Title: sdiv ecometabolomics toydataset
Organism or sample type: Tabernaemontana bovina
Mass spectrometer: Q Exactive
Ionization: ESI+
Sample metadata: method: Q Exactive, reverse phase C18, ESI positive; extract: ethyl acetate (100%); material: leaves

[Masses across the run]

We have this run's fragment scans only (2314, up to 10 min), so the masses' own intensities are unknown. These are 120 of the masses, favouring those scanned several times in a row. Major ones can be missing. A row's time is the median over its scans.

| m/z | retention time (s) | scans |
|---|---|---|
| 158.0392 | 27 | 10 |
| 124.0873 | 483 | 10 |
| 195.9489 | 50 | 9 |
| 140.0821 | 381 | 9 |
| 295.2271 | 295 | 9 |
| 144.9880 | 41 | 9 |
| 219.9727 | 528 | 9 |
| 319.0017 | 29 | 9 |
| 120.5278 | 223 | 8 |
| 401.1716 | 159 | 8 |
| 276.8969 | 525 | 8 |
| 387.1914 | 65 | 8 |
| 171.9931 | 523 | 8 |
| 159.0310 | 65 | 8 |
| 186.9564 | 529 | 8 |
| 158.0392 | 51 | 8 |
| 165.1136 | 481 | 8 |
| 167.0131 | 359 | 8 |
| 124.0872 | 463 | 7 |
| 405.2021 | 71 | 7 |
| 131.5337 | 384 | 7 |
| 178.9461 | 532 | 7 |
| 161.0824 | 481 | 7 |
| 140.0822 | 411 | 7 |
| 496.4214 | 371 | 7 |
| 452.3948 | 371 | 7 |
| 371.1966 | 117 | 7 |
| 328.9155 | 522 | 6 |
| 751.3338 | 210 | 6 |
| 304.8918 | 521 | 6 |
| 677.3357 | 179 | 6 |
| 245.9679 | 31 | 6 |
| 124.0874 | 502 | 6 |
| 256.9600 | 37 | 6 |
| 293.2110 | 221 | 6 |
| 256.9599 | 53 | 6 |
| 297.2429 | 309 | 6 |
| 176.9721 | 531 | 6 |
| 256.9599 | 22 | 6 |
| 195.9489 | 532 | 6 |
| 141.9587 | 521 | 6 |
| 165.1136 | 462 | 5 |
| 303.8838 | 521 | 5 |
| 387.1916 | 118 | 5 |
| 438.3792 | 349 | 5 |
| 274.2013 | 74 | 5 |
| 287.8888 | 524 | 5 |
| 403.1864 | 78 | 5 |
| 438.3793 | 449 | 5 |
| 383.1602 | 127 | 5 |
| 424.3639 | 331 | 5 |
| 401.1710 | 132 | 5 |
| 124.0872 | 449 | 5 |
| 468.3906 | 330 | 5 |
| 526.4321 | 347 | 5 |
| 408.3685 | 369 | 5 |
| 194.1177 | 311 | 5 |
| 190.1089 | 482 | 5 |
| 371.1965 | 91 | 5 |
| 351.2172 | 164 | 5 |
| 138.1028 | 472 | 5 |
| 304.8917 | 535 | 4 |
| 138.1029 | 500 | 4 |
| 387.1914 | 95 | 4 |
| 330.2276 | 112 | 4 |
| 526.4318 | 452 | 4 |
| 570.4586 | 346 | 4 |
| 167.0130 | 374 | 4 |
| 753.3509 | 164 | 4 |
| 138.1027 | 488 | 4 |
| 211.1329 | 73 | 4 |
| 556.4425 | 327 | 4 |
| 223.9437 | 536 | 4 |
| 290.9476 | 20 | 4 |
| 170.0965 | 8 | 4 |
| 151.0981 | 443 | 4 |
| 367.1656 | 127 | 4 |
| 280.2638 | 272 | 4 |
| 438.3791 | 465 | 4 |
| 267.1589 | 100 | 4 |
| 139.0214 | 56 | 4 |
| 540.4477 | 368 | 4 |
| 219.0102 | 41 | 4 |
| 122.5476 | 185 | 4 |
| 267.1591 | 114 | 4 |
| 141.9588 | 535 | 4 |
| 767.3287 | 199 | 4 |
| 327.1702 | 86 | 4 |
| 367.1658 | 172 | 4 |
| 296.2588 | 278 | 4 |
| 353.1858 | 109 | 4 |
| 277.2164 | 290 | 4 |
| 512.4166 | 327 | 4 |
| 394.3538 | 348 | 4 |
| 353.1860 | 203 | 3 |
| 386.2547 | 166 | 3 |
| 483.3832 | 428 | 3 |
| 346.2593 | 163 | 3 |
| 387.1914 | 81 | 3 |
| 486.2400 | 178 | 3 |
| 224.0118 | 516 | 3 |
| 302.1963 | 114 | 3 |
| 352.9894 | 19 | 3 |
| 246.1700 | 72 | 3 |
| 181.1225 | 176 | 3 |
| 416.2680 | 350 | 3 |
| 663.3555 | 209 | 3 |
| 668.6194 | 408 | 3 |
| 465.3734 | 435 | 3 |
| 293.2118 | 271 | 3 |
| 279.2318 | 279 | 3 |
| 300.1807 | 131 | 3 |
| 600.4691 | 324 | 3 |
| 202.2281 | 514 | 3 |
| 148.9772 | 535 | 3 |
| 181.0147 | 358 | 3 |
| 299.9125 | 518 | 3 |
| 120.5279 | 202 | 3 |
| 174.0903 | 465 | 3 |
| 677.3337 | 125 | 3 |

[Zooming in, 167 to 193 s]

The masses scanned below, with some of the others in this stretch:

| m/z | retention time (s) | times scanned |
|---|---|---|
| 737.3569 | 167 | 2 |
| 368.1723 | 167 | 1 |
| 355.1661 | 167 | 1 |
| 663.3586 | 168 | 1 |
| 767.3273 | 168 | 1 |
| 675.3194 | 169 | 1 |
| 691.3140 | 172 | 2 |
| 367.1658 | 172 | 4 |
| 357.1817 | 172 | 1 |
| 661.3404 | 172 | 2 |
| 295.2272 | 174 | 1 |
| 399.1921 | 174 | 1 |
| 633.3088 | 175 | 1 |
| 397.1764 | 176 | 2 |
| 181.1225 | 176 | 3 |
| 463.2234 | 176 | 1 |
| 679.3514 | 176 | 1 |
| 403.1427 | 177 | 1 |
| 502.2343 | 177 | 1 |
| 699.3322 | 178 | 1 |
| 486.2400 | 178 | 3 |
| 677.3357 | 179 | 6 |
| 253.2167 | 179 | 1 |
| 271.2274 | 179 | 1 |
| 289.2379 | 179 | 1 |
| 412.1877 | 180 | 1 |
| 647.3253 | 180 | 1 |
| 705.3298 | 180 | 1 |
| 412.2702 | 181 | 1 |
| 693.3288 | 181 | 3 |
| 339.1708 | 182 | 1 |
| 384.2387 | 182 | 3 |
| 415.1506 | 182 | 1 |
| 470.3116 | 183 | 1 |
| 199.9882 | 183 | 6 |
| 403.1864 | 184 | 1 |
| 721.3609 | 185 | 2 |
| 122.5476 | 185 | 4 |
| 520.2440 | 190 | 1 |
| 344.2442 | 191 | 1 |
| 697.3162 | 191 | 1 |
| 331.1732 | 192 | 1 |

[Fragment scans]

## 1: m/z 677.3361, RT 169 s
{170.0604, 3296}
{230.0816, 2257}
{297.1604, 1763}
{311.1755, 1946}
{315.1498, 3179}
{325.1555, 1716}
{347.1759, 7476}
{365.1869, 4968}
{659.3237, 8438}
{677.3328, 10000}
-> Formula candidates: C27H53N2O17+ 0.18. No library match.

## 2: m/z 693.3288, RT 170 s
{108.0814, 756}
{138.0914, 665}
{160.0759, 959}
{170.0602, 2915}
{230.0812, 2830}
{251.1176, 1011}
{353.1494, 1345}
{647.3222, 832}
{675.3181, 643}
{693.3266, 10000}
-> Likely formula C40H44N4O7 ([M+H]+, ion C40H45N4O7+).

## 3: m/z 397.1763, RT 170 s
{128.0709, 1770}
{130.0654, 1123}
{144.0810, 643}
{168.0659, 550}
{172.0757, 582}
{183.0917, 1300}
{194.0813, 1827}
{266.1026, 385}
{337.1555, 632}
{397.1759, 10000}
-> Likely formula C22H24N2O5 ([M+H]+, ion C22H25N2O5+).

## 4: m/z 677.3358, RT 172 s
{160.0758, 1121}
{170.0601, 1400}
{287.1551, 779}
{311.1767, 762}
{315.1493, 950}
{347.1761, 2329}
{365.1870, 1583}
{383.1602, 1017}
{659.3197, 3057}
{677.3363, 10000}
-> No confident formula. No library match.

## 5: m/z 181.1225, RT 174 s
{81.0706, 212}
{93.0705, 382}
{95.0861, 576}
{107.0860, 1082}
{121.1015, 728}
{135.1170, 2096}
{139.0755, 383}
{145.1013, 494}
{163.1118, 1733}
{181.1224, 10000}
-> Neutral formula C11H16O2 ([M+H]+); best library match Dihydroactinidiolide, SMILES CC1(C)CCCC2(C)OC(=O)C=C12.

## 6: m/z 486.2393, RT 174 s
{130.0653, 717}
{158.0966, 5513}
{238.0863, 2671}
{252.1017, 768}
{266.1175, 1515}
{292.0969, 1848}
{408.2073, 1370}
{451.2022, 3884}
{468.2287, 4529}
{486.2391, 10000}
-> Precursor loses H2O to 468.2287, H2O + NH3 to 451.2022. Likely formula C29H31N3O4 ([M+H]+, ion C29H32N3O4+).

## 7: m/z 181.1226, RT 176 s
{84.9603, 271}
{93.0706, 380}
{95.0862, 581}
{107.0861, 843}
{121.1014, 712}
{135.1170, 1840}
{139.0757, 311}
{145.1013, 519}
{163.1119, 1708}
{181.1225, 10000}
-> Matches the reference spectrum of Dihydroactinidiolide. Formula C11H16O2, ion [M+H]+, structure C1CCC2(C)OC(=O)C=C2C1(C)C. (Organoheterocyclic compounds > Benzofurans)

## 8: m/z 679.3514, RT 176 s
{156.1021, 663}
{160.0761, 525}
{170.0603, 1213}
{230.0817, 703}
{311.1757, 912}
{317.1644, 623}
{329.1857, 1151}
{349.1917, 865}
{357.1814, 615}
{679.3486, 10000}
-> Best ion formula, uncertain: C40H47N4O6+.

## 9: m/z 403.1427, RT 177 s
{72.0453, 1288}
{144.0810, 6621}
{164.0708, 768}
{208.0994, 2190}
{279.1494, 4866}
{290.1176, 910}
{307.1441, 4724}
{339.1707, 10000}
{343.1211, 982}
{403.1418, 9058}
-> Best ion formula, uncertain: C21H24ClN2O4+.

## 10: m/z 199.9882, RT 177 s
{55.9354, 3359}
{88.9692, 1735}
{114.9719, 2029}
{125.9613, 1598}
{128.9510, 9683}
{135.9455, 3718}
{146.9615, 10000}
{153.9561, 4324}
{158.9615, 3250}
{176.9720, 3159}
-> Reads as inorganic or metal-containing ion.

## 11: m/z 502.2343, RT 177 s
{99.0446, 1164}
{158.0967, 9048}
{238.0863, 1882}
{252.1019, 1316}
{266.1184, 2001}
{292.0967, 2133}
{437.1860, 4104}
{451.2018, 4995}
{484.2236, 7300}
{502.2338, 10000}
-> Precursor loses H2O to 484.2236. Best ion formula, uncertain: C29H32N3O5+.

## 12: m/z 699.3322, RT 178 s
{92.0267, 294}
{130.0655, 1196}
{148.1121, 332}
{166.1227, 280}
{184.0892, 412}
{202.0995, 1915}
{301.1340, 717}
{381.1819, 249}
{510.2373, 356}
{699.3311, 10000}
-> Small ions: 148.1121 C10H14N+, 130.0655 C9H8N+. No confident formula. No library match.

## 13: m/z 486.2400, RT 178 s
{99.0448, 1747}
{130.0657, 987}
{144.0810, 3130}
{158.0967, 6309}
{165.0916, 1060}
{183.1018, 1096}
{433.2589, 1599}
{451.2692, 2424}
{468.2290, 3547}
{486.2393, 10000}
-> Precursor loses H2O to 468.2290. Best ion formula, uncertain: C29H32N3O4+.

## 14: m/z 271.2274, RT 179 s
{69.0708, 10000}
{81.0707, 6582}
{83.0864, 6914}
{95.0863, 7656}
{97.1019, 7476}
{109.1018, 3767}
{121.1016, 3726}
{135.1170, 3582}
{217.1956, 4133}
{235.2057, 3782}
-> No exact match. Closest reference: FA 16:1 ([M+H]+ 255.2319), shifted by +15.9949 (+O). So [M+H]+ of C16H30O3. Reads as an extra oxygen (hydroxylated or oxidized form). The link is tentative.

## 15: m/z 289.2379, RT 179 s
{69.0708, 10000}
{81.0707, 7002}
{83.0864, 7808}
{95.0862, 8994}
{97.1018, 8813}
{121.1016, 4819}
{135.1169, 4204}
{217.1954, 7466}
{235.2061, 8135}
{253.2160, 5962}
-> Precursor loses 3 H2O to 235.2061. Likely formula C16H32O4 ([M+H]+, ion C16H33O4+). Class: Fatty Acyls.
Chance of each structure for C16H32O4 [M+H]+: 10,16-dihydroxyhexadecanoic acid, O=C(O)CCCCCCCCC(O)CCCCCCO (0.13); 9,16-dihydroxy-palmitic acid, O=C(O)CCCCCCCC(O)CCCCCCCO (0.05); 11,16-dihydroxyhexadecanoic acid, O=C(O)CCCCCCCCCC(O)CCCCCO (0.03); other (0.79)

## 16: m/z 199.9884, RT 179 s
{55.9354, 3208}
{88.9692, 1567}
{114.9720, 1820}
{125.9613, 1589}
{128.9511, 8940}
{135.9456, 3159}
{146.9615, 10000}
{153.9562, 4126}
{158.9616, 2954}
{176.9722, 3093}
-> Reads as inorganic or metal-containing ion.

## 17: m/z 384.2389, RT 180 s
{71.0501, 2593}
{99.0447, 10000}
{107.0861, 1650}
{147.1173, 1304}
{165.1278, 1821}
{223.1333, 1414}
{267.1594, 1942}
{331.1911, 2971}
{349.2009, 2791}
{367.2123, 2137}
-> Precursor loses NH3 to 367.2123. Likely formula C20H30O6 ([M+NH4]+, ion C20H34NO6+). A better scan would help confirm this.

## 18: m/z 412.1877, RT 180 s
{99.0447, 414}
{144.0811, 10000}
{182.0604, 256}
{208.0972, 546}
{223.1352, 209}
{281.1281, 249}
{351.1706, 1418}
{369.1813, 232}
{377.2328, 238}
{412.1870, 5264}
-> Best ion formula, uncertain: C22H26N3O5+.

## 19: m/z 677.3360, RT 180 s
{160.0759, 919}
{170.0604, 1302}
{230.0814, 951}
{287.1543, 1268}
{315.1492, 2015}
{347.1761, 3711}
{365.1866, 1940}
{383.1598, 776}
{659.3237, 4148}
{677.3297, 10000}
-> Formula candidates: C38H50N2O7P+ 0.14. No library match.

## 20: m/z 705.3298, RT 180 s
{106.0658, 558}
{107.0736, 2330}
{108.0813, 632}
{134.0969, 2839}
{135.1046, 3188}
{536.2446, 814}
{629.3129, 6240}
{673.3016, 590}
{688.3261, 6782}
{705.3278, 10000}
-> Small ions: 134.0969 C9H12N+, 108.0813 C7H10N+, 106.0658 C7H8N+. Formula candidates: C28H53N2O18+ 0.10. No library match.

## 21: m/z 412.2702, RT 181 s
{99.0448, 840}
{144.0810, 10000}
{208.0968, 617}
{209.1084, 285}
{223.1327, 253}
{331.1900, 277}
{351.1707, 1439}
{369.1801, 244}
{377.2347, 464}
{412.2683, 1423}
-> Small ions: 144.0810 C10H10N+, 99.0448 C5H7O2+. Formula candidates: C22H38NO6+ 0.61. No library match.

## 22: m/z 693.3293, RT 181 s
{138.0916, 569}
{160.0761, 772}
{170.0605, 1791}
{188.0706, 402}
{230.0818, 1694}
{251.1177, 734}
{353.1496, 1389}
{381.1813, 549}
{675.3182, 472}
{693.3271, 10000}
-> Likely formula C40H44N4O7 ([M+H]+, ion C40H45N4O7+).

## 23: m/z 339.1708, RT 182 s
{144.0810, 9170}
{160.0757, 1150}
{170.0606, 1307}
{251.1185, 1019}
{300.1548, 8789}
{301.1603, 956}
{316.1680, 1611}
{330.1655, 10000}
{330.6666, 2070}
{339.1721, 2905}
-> Likely formula C20H22N2O3 ([M+H]+, ion C20H23N2O3+). Some main peaks are unassigned, so the spectrum may be mixed.

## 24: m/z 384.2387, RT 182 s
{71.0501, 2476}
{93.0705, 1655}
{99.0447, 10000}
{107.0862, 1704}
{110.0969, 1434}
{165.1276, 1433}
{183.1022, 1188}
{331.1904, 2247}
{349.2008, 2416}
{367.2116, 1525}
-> The ion is C20H34NO6+.

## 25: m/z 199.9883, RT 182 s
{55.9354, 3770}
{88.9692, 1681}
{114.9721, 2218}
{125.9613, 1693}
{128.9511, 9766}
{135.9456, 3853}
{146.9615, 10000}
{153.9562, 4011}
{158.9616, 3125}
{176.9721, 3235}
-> Reads as inorganic or metal-containing ion.

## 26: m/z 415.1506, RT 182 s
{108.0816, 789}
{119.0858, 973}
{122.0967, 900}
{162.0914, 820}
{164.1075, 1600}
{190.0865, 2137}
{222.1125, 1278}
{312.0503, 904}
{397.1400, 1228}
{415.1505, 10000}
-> Likely formula C21H22N2O7 ([M+H]+, ion C21H23N2O7+).

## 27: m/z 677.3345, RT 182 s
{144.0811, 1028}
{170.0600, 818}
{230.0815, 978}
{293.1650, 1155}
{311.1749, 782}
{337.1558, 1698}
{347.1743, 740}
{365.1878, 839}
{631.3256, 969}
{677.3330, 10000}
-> Small ions: 144.0811 C10H10N+. No confident formula. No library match.

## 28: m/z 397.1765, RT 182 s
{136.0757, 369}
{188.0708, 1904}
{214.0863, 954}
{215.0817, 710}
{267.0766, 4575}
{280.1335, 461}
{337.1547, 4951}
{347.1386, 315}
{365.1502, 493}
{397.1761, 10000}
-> Precursor loses C2H4O2 to 337.1547. Likely formula C22H24N2O5 ([M+H]+, ion C22H25N2O5+).

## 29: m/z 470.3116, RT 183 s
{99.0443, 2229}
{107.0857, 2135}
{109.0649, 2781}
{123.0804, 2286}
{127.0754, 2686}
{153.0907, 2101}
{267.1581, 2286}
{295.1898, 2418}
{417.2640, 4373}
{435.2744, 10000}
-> Precursor loses H2O + NH3 to 435.2744. Likely formula C25H40O7 ([M+NH4]+, ion C25H44NO7+).

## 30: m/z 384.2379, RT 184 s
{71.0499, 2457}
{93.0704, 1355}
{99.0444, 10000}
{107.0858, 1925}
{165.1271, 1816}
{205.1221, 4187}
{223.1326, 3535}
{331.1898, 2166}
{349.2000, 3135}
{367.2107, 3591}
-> Precursor loses NH3 to 367.2107. Likely formula C20H30O6 ([M+NH4]+, ion C20H34NO6+). A better scan would help confirm this.

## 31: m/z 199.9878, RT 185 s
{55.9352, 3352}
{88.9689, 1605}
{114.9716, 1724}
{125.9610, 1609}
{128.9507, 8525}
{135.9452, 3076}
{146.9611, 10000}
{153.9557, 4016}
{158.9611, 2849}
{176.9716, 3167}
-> Reads as inorganic or metal-containing ion.

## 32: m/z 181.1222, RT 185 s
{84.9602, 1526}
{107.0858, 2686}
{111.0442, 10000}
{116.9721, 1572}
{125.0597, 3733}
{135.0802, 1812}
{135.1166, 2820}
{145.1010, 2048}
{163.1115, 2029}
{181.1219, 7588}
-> Precursor loses H2O to 163.1115, 2 H2O to 145.1010, CH2O2 to 135.1166, C4H8 to 125.0597. Likely formula C11H16O2 ([M+H]+, ion C11H17O2+).

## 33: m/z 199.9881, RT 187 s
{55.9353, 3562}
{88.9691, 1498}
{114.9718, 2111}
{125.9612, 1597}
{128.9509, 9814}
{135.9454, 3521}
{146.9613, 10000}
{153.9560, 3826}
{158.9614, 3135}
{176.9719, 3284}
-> Reads as inorganic or metal-containing ion.

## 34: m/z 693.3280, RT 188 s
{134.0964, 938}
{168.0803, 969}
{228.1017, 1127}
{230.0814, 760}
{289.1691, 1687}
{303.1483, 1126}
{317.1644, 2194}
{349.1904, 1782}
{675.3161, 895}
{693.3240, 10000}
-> Small ions: 134.0964 C9H12N+. Formula candidates: C40H45N4O7+ 0.18. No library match.

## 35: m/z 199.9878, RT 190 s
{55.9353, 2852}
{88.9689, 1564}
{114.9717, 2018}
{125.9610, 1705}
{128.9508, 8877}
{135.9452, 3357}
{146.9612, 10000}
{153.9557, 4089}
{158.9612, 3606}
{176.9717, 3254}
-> Reads as inorganic or metal-containing ion.

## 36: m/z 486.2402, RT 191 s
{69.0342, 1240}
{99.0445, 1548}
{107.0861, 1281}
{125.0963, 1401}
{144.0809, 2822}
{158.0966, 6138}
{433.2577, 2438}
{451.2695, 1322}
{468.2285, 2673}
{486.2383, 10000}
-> Best ion formula, uncertain: C29H32N3O4+.

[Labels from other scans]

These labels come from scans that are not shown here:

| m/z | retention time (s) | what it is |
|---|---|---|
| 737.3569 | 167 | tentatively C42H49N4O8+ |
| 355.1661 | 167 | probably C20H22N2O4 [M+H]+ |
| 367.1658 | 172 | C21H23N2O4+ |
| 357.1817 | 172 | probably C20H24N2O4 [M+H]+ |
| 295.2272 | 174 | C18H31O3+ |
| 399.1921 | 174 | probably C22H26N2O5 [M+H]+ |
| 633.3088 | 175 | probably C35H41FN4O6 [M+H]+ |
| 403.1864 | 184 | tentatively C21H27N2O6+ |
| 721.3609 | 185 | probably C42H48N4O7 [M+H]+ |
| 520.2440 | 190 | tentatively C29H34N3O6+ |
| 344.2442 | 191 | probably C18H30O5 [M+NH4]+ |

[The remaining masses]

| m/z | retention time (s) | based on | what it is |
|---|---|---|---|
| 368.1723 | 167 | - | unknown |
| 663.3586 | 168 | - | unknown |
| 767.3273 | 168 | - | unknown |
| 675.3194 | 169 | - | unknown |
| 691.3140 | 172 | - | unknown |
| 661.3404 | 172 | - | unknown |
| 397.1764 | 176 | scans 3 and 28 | probably C22H24N2O5 [M+H]+ |
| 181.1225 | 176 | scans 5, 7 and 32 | putatively Dihydroactinidiolide, C11H16O2 [M+H]+ |
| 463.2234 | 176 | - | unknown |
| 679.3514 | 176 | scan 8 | tentatively C40H47N4O6+ |
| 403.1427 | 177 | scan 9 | tentatively C21H24ClN2O4+ |
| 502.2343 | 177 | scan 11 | tentatively C29H32N3O5+ |
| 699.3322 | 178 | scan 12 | unknown |
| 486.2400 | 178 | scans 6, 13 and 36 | probably C29H31N3O4 [M+H]+ |
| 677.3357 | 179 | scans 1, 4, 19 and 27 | unknown |
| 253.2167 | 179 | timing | probably [M+H-2H2O]+ of the molecule that gives 289.2379 (C16H32O4) |
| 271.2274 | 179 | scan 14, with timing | probably [M+H-H2O]+ of the molecule that gives 289.2379 (C16H32O4) |
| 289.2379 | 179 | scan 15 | probably C16H32O4 [M+H]+ |
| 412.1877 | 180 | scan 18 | tentatively C22H26N3O5+ |
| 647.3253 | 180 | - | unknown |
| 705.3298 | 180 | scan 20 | unknown |
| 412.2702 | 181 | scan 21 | unknown |
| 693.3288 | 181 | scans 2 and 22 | probably C40H44N4O7 [M+H]+ |
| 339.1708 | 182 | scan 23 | probably C20H22N2O3 [M+H]+ (the spectrum may be mixed) |
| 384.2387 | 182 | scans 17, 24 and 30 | probably C20H30O6 [M+NH4]+ |
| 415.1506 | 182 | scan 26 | probably C21H22N2O7 [M+H]+ |
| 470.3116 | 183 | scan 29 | probably C25H40O7 [M+NH4]+ |
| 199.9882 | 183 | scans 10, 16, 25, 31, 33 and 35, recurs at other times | probably an inorganic or metal-containing ion (perhaps background, or a peak's tail) |
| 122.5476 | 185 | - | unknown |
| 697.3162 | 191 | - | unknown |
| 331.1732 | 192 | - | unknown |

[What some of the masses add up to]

- At 179 s, 3 masses probably come from one molecule, C16H32O4: 289.2379 [M+H]+, 271.2274 [M+H-H2O]+ and 253.2167 [M+H-2H2O]+.